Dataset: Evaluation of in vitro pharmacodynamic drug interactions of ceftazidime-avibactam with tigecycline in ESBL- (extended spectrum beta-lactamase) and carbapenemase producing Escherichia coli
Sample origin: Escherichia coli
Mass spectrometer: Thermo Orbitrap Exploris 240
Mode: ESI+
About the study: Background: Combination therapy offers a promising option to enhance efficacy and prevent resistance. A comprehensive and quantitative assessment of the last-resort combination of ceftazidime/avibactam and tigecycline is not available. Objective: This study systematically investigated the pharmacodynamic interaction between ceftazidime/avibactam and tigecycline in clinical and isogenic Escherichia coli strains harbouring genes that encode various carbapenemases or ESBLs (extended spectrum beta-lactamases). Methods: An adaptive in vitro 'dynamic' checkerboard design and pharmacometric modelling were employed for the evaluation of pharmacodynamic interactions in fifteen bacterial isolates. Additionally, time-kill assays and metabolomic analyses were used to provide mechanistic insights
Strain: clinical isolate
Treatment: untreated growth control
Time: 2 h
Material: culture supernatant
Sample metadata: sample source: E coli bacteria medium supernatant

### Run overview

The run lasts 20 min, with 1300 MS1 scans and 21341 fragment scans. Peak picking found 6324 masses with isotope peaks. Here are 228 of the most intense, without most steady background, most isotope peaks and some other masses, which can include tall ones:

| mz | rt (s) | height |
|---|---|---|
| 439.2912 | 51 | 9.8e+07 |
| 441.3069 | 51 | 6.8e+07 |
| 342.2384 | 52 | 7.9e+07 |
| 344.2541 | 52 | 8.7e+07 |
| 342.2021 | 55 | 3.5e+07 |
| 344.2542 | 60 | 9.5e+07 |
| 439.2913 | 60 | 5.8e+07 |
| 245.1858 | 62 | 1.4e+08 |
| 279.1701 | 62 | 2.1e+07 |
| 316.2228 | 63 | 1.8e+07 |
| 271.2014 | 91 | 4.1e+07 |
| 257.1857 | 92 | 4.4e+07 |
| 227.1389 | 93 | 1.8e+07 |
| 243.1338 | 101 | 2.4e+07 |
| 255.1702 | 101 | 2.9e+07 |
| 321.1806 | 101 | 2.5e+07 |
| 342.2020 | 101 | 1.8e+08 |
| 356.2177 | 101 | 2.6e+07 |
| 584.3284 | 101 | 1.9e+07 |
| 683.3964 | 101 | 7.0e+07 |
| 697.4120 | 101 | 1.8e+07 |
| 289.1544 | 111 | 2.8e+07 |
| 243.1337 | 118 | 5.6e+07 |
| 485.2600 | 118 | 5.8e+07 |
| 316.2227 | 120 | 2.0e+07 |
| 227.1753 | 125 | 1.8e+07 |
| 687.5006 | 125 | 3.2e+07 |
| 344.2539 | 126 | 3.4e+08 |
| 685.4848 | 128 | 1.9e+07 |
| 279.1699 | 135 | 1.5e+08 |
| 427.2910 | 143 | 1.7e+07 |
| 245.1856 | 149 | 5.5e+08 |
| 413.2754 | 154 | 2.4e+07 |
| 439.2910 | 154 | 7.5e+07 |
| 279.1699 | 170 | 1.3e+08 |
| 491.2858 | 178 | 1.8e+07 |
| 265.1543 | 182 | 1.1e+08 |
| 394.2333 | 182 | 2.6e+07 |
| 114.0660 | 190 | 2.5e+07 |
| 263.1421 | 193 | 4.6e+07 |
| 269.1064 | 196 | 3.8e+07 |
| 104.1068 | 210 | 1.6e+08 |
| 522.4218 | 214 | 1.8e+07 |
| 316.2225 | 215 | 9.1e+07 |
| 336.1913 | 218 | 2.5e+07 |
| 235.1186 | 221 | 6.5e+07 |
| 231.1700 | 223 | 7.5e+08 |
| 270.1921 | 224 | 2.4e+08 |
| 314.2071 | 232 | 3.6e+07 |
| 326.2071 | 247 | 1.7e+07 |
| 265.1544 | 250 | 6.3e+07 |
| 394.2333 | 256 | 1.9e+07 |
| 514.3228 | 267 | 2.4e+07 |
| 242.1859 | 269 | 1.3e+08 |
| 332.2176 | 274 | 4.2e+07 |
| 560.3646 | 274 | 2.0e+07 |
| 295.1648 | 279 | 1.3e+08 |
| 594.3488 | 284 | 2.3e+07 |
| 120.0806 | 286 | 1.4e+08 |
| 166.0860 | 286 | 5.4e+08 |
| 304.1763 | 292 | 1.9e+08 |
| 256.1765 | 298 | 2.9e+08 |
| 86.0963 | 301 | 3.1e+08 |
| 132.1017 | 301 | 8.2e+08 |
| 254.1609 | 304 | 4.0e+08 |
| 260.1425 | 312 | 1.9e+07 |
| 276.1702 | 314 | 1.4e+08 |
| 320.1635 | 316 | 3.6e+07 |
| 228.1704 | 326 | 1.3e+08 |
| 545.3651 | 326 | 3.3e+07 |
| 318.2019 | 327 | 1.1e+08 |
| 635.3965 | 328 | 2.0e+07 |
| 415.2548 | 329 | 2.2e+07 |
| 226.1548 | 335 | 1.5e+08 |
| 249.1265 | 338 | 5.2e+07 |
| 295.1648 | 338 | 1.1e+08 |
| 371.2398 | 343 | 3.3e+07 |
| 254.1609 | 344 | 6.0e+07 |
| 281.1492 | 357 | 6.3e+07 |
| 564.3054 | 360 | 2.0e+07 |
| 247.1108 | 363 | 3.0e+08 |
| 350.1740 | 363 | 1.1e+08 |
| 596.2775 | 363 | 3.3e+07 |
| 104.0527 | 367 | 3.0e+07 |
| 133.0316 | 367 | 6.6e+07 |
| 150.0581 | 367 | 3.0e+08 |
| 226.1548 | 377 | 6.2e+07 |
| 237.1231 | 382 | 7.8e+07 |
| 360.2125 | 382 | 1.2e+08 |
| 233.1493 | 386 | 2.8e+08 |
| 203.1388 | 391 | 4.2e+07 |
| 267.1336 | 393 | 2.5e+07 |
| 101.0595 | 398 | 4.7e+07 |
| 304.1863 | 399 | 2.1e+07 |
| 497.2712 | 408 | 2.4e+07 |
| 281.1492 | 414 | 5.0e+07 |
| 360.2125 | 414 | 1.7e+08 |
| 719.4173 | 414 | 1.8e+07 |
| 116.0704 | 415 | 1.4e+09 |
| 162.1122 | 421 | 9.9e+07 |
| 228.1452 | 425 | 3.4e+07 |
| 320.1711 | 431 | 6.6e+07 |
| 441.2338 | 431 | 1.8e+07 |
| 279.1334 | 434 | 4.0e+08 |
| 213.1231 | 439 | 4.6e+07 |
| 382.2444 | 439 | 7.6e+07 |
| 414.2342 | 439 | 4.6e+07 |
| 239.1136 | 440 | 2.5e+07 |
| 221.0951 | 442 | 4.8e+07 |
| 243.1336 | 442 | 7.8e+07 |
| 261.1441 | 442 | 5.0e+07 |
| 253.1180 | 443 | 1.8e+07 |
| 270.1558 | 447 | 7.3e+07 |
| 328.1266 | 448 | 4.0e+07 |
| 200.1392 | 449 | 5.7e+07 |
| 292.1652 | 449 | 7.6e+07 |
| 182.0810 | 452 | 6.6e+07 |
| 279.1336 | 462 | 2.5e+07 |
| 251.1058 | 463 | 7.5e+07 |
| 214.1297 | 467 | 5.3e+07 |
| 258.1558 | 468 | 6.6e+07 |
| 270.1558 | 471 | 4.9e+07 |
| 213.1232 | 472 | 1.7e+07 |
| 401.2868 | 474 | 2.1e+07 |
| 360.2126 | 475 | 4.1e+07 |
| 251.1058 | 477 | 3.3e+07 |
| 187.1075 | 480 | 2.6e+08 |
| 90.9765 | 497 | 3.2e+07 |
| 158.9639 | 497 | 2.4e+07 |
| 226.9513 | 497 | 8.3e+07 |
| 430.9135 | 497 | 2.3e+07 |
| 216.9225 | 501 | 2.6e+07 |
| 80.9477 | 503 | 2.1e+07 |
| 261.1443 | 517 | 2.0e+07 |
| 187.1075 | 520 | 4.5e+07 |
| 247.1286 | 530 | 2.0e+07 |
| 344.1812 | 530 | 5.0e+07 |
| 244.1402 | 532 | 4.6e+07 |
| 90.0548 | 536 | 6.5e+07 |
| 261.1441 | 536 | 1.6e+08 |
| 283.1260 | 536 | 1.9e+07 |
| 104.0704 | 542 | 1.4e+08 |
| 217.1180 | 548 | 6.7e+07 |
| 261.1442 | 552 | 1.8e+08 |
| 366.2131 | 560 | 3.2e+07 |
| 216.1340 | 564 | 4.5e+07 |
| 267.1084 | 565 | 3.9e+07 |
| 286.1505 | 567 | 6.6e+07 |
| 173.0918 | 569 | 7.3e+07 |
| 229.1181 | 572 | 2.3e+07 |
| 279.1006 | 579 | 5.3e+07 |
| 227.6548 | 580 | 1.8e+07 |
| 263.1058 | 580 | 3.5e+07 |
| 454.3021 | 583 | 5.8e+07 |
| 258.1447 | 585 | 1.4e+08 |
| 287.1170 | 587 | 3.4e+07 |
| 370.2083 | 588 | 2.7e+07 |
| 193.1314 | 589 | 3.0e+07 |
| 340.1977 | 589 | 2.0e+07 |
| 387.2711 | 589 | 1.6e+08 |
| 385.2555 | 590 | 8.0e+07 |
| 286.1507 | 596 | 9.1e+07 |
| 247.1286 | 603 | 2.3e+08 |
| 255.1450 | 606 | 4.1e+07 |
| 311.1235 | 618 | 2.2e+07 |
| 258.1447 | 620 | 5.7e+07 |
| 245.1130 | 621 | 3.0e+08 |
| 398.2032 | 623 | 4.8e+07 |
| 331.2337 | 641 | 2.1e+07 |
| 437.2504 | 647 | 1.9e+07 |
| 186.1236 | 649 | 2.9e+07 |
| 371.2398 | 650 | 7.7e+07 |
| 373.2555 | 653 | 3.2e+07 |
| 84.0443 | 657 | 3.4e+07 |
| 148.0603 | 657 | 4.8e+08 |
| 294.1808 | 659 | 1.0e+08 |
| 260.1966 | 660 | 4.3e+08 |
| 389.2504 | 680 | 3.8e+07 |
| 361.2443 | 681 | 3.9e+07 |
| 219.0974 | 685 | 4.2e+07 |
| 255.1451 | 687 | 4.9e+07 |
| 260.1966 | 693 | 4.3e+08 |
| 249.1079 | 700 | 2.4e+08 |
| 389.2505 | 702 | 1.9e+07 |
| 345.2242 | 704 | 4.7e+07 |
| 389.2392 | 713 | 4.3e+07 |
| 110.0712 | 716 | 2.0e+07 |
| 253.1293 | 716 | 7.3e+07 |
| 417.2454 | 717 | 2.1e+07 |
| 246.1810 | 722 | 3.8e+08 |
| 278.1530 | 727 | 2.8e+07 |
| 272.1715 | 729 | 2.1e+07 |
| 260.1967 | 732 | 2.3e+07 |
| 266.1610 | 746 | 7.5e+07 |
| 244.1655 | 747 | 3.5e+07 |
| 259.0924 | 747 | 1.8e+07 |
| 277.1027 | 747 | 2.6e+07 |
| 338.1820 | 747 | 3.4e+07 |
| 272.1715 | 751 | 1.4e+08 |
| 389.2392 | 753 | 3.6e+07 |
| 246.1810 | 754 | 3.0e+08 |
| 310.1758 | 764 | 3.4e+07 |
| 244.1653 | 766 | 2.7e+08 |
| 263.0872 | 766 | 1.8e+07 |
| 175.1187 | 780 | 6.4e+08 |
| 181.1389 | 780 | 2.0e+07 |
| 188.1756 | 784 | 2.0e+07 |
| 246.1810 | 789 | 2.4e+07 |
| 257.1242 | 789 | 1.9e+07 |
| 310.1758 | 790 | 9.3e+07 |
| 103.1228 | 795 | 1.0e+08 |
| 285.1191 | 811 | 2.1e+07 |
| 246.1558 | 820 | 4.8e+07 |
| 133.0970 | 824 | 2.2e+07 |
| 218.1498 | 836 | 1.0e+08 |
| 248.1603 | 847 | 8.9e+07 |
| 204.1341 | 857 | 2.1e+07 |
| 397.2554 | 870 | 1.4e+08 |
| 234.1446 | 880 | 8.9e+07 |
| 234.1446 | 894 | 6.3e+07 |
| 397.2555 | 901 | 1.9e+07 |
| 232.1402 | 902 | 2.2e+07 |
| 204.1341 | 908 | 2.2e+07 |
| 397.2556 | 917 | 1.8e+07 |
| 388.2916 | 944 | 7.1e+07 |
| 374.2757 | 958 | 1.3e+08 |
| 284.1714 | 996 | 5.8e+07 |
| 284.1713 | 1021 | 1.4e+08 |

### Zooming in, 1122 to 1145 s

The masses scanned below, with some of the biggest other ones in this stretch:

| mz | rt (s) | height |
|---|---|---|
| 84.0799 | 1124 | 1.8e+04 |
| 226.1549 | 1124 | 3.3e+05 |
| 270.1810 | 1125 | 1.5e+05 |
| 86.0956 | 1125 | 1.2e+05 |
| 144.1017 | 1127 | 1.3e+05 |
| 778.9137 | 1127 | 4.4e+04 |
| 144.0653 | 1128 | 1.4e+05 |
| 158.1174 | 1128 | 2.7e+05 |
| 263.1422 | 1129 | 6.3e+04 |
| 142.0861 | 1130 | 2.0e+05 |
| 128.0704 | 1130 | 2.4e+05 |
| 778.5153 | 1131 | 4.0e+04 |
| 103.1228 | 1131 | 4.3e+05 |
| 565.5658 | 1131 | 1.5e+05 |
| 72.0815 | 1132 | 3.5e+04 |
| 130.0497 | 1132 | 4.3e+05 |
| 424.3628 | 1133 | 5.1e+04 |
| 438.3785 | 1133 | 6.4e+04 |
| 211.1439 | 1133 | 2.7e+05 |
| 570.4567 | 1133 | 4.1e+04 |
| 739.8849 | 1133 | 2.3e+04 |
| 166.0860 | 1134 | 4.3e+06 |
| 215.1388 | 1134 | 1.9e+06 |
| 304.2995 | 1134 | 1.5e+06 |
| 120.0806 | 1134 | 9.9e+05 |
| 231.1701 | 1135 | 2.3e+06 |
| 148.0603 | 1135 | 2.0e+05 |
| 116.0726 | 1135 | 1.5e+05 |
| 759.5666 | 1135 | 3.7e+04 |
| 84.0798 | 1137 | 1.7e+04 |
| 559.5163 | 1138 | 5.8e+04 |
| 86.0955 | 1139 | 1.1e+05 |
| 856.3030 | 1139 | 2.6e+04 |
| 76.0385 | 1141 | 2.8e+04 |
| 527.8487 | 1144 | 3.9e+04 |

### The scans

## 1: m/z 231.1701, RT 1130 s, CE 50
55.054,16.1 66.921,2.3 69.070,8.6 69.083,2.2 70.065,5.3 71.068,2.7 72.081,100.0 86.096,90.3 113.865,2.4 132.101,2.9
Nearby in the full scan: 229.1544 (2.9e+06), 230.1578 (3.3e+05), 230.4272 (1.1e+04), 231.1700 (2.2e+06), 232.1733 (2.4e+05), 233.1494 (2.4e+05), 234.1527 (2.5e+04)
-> C11H22N2O3, [M+H]+: ValylIsoleucine or an isomer (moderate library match). CCC(C)C(NC(=O)C(N)C(C)C)C(=O)O.
Fragment ions: 132.101 C6H14NO2+ loss of C5H9NO; 86.096 C5H12N+; 72.081 C4H10N+; 70.065 C4H8N+; 55.054 C4H7+

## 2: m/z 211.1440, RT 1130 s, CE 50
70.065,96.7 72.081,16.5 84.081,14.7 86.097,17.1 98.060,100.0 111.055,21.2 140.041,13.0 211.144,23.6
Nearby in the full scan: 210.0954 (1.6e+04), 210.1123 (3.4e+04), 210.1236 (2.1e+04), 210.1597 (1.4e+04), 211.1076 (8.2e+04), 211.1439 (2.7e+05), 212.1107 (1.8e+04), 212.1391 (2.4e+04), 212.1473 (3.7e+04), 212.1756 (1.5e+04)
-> The ion is C11H19N2O2+.
Fragment ions: 211.144 precursor; 111.055 C5H7N2O+; 98.060 C5H8NO+; 86.097 C5H12N+; 84.081 C5H10N+; 72.081 C4H10N+; 70.065 C4H8N+

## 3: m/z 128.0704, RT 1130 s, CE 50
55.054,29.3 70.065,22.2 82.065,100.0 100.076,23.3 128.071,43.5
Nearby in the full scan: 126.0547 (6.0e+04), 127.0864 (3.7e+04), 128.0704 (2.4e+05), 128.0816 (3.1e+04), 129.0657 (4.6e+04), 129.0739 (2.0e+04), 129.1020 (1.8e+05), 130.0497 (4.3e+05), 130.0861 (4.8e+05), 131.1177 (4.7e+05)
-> The ion is C6H10NO2+.
Fragment ions: 128.071 precursor; 100.076 C5H10NO+ loss of CO; 82.065 C5H8N+ loss of CH2O2; 70.065 C4H8N+ loss of C2H2O2; 55.054 C4H7+ loss of C2H3NO2
Possible structures (probability): O=C(O)C1=NCCCC1 as [M+H]+, p=0.31; Isoguvacine, O=C(O)C1=CCNCC1 as [M+H]+, p=0.07; O=C(O)C1CCC(O)CN1 as [M+H-H2O]+, p=0.04; 4-Methylene-proline, C=C1CNC(C(=O)O)C1 as [M+H]+, p=0.04; other, p=0.54

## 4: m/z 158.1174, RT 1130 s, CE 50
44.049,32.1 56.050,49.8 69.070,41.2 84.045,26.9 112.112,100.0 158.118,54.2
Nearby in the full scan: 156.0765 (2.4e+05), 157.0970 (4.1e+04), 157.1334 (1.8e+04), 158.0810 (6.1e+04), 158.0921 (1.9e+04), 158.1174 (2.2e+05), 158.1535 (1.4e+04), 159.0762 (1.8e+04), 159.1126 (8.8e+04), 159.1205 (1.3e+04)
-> Likely formula C8H15NO2 ([M+H]+, ion C8H16NO2+).
Fragment ions: 158.118 precursor; 112.112 C7H14N+ loss of CH2O2; 84.045 C4H6NO+ loss of C4H10O; 69.070 C5H9+ loss of C3H7NO2; 56.050 C3H6N+; 44.049 C2H6N+
Possible structures for C8H15NO2 [M+H]+ (probability): azocane-2-carboxylic acid, O=C(O)C1CCCCCCN1, p=0.28; other, p=0.72

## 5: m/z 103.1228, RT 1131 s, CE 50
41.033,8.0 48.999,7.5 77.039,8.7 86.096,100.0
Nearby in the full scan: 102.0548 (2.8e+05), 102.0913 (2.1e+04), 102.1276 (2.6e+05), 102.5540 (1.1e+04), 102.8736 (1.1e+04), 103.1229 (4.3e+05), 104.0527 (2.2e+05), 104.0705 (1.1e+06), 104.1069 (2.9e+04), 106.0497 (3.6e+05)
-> Likely formula C5H14N2 ([M+H]+, ion C5H15N2+).
Fragment ions: 86.096 C5H12N+ loss of NH3
Possible structures for C5H14N2 [M+H]+ (probability): Cadaverine, NCCCCCN, p=0.34; Dimethylaminopropylamine, CN(C)CCCN, p=0.06; N-Isopropylethylenediamine, CC(C)NCCN, p=0.04; other, p=0.56

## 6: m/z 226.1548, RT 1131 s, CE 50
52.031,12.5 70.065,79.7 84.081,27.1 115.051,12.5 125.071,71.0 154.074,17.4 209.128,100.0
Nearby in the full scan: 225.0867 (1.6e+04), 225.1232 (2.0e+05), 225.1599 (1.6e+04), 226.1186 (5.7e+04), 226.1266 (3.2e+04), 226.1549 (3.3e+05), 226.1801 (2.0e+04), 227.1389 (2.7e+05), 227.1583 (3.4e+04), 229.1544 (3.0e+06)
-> Likely formula C11H19N3O2 ([M+H]+, ion C11H20N3O2+).
Fragment ions: 209.128 C11H17N2O2+ loss of NH3; 154.074 C7H10N2O2+•; 125.071 C6H9N2O+; 84.081 C5H10N+; 70.065 C4H8N+

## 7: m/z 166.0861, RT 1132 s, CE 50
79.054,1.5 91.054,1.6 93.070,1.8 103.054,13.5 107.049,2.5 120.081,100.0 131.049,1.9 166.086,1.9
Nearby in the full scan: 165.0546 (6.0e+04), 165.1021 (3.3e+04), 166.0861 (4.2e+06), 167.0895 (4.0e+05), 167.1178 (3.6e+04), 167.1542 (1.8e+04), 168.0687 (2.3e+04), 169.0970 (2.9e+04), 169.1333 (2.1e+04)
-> C9H11NO2, seen as [M+H]+. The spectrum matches Phenylalanine, c1cccc(CC(N)C(=O)O)c1 (MSI level 2).
Fragment ions: 166.086 precursor; 131.049 C9H7O+ loss of H2O + NH3; 120.081 C8H10N+ loss of CH2O2; 107.049 C7H7O+ loss of C2H5NO; 103.054 C8H7+ loss of CH5NO2; 93.070 C7H9+ loss of C2H3NO2; 91.054 C7H7+ loss of C2H5NO2; 79.054 C6H7+ loss of C3H5NO2

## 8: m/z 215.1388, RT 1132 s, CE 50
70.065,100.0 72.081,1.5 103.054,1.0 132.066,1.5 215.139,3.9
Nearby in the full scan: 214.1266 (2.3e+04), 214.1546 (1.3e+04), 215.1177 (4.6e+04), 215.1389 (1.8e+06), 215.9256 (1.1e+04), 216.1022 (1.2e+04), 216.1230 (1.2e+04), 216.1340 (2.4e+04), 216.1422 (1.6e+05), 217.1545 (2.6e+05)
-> Likely formula C10H18N2O3 ([M+H]+, ion C10H19N2O3+).
Fragment ions: 215.139 precursor; 70.065 C4H8N+
Possible structures for C10H18N2O3 [M+H]+ (probability): H-Pro-Val-OH, CC(C)C(NC(=O)C1CCCN1)C(=O)O, p=0.26; other, p=0.74

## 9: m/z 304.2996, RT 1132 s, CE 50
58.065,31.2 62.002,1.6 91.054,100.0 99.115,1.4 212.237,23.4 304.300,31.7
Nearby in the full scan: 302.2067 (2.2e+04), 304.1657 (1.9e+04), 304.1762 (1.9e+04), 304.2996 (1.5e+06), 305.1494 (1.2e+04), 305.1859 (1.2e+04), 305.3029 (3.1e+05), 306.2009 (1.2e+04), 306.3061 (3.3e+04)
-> The ion is C21H38N+.
Fragment ions: 304.300 precursor; 212.237 C14H30N+ loss of C7H8; 91.054 C7H7+; 58.065 C3H8N+

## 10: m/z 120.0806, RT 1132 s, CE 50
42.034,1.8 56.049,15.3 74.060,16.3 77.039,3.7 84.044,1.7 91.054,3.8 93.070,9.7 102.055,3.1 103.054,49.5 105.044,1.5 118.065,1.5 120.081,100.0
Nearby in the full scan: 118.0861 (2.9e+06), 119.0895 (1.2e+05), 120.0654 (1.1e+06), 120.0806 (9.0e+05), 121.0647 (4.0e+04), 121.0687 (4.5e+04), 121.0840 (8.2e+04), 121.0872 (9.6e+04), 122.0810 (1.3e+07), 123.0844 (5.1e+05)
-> The ion is C8H10N+. Possibly formed in the source.
Fragment ions: 120.081 precursor; 103.054 C8H7+ loss of NH3; 93.070 C7H9+ loss of HCN; 91.054 C7H7+ loss of CH3N; 77.039 C6H5+ loss of C2H5N; 56.049 C3H6N+ loss of C5H4

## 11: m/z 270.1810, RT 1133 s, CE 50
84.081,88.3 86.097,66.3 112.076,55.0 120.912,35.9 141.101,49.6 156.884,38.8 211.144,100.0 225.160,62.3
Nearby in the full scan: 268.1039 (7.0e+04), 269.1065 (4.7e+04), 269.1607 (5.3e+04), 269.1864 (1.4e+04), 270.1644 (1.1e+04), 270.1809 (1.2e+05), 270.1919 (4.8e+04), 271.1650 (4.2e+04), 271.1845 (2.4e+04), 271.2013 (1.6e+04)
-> The ion is C13H24N3O3+.
Fragment ions: 225.160 C12H21N2O2+ loss of CH3NO; 211.144 C11H19N2O2+ loss of C2H5NO; 112.076 C6H10NO+; 86.097 C5H12N+; 84.081 C5H10N+

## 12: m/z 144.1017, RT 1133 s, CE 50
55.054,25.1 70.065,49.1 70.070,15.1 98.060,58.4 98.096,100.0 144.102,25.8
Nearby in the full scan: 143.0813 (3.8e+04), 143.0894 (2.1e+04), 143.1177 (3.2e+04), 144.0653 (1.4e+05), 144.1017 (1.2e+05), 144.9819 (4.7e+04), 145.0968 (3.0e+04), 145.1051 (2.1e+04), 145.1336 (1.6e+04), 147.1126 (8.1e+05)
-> The ion is C7H14NO2+.
Fragment ions: 144.102 precursor; 98.096 C6H12N+ loss of CH2O2; 98.060 C5H8NO+ loss of C2H6O; 70.065 C4H8N+ loss of C3H6O2; 55.054 C4H7+ loss of C3H7NO2

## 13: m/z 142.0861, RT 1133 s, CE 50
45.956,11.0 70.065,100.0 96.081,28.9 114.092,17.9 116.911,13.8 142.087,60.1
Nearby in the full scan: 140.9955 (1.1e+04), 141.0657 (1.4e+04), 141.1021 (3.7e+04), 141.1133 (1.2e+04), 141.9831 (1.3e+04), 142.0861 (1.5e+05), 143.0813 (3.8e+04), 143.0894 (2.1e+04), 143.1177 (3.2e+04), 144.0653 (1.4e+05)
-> The ion is C7H12NO2+.
Fragment ions: 142.087 precursor; 114.092 C6H12NO+ loss of CO; 96.081 C6H10N+ loss of CH2O2; 70.065 C4H8N+ loss of C3H4O2
Possible structures for C7H11NO2 [M+H]+ (probability): CC1OC(=O)C2CCCN12, p=0.18; other, p=0.82

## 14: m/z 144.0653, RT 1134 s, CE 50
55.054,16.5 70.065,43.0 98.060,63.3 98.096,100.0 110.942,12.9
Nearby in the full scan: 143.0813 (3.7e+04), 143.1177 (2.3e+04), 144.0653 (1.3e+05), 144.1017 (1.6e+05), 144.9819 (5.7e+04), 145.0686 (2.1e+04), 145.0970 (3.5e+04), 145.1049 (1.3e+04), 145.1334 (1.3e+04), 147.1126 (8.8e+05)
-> Likely formula C6H9NO3 ([M+H]+, ion C6H10NO3+). The spectrum may be mixed.
Fragment ions: 98.060 C5H8NO+ loss of CH2O2; 70.065 C4H8N+ loss of C2H2O3; 55.054 C4H7+ loss of C2H3NO3

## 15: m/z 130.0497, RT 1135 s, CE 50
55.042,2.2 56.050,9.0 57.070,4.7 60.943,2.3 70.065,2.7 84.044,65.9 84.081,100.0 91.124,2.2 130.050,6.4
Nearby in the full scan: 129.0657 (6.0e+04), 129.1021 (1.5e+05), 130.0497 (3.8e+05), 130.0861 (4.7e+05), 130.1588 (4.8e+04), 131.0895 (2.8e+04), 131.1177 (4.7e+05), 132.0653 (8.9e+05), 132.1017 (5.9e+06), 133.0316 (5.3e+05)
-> The ion is C5H8NO3+. Much of the strong signal is not assigned to this ion. The spectrum may be mixed.

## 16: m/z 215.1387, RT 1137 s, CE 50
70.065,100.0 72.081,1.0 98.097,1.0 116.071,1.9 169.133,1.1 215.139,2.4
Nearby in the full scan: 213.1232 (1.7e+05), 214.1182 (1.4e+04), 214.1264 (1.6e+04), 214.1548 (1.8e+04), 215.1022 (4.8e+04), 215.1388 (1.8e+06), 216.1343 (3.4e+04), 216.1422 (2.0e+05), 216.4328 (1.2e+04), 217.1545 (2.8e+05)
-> [M+H]+ of C10H18N2O3; probably H-Pro-Val-OH, CC(C)C(NC(=O)C1CCCN1)C(=O)O or a near isomer. Class: Carboxylic acids and derivatives.
Fragment ions: 215.139 precursor; 70.065 C4H8N+

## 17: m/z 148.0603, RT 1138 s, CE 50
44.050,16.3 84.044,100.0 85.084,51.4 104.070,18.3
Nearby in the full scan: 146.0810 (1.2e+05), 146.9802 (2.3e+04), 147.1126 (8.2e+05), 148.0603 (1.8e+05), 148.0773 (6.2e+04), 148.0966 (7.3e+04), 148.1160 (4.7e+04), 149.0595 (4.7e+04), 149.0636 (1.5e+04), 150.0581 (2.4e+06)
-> Likely formula C5H9NO4 ([M+H]+, ion C5H10NO4+).
Fragment ions: 104.070 C4H10NO2+ loss of CO2; 84.044 C4H6NO+ loss of CH2O2 + H2O; 44.050 C2H6N+

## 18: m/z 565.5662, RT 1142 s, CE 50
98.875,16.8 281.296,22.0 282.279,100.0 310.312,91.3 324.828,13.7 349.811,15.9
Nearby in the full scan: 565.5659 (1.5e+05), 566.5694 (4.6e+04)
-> The ion is C36H73N2O2+. A better scan would help confirm this.

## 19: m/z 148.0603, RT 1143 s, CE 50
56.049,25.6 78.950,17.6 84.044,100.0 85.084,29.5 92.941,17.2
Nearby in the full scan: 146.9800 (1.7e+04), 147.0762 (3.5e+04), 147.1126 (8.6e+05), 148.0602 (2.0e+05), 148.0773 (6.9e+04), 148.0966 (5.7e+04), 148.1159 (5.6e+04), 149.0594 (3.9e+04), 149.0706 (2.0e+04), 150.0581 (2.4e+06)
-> Tentatively glutamic acid, NC(CCC(=O)O)C(=O)O or a related isomer (C5H9NO4, [M+H]+).
Fragment ions: 84.044 C4H6NO+ loss of CH2O2 + H2O; 56.049 C3H6N+ loss of C2H4O4
Possible structures for C5H9NO4 [M+H]+ (probability): glutamic acid, NC(CCC(=O)O)C(=O)O, p=0.48; 4-Hydroxyglutamate semialdehyde, NC(CC(O)C=O)C(=O)O, p=0.06; other, p=0.46

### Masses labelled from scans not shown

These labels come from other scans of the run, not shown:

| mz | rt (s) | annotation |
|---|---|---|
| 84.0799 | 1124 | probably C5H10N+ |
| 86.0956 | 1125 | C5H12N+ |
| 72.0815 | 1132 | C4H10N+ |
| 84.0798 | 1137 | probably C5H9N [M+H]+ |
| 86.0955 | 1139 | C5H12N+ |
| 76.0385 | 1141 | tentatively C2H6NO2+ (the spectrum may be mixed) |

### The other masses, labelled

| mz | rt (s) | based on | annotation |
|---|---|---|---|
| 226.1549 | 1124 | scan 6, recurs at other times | probably C11H19N3O2 [M+H]+ (perhaps background, or a peak's tail) |
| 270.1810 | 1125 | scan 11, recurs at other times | C13H24N3O3+ (perhaps background, or a peak's tail) |
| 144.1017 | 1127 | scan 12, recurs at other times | C7H14NO2+ (perhaps background, or a peak's tail) |
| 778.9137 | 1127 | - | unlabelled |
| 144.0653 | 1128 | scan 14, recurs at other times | probably C6H9NO3 [M+H]+ (the spectrum may be mixed) (perhaps background, or a peak's tail) |
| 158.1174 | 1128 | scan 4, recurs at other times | probably C8H15NO2 [M+H]+ (perhaps background, or a peak's tail) |
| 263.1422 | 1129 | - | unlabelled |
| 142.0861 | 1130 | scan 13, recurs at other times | C7H12NO2+ (perhaps background, or a peak's tail) |
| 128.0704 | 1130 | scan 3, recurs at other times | C6H10NO2+ (perhaps background, or a peak's tail) |
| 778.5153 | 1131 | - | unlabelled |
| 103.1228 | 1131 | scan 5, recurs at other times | probably C5H14N2 [M+H]+ (perhaps background, or a peak's tail) |
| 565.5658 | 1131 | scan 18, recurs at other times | probably C36H73N2O2+ (perhaps background, or a peak's tail) |
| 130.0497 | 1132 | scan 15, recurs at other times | probably C5H8NO3+ (the spectrum may be mixed) (perhaps background, or a peak's tail) |
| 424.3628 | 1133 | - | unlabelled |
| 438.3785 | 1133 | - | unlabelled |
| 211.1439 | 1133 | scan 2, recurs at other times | C11H19N2O2+ (perhaps background, or a peak's tail) |
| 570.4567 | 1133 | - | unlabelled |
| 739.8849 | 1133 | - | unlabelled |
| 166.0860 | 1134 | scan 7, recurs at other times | putatively Phenylalanine, C9H11NO2 [M+H]+ (perhaps background, or a peak's tail) |
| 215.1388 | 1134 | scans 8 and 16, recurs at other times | likely H-Pro-Val-OH or an isomer, C10H18N2O3 [M+H]+ (perhaps background, or a peak's tail) |
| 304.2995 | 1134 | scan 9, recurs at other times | C21H38N+ (perhaps background, or a peak's tail) |
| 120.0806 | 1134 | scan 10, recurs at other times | C8H10N+ (perhaps background, or a peak's tail) |
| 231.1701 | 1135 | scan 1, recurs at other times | tentatively ValylIsoleucine or an isomer, C11H22N2O3 [M+H]+ (perhaps background, or a peak's tail) |
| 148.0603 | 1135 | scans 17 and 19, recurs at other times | tentatively glutamic acid or an isomer, C5H9NO4 [M+H]+ (perhaps background, or a peak's tail) |
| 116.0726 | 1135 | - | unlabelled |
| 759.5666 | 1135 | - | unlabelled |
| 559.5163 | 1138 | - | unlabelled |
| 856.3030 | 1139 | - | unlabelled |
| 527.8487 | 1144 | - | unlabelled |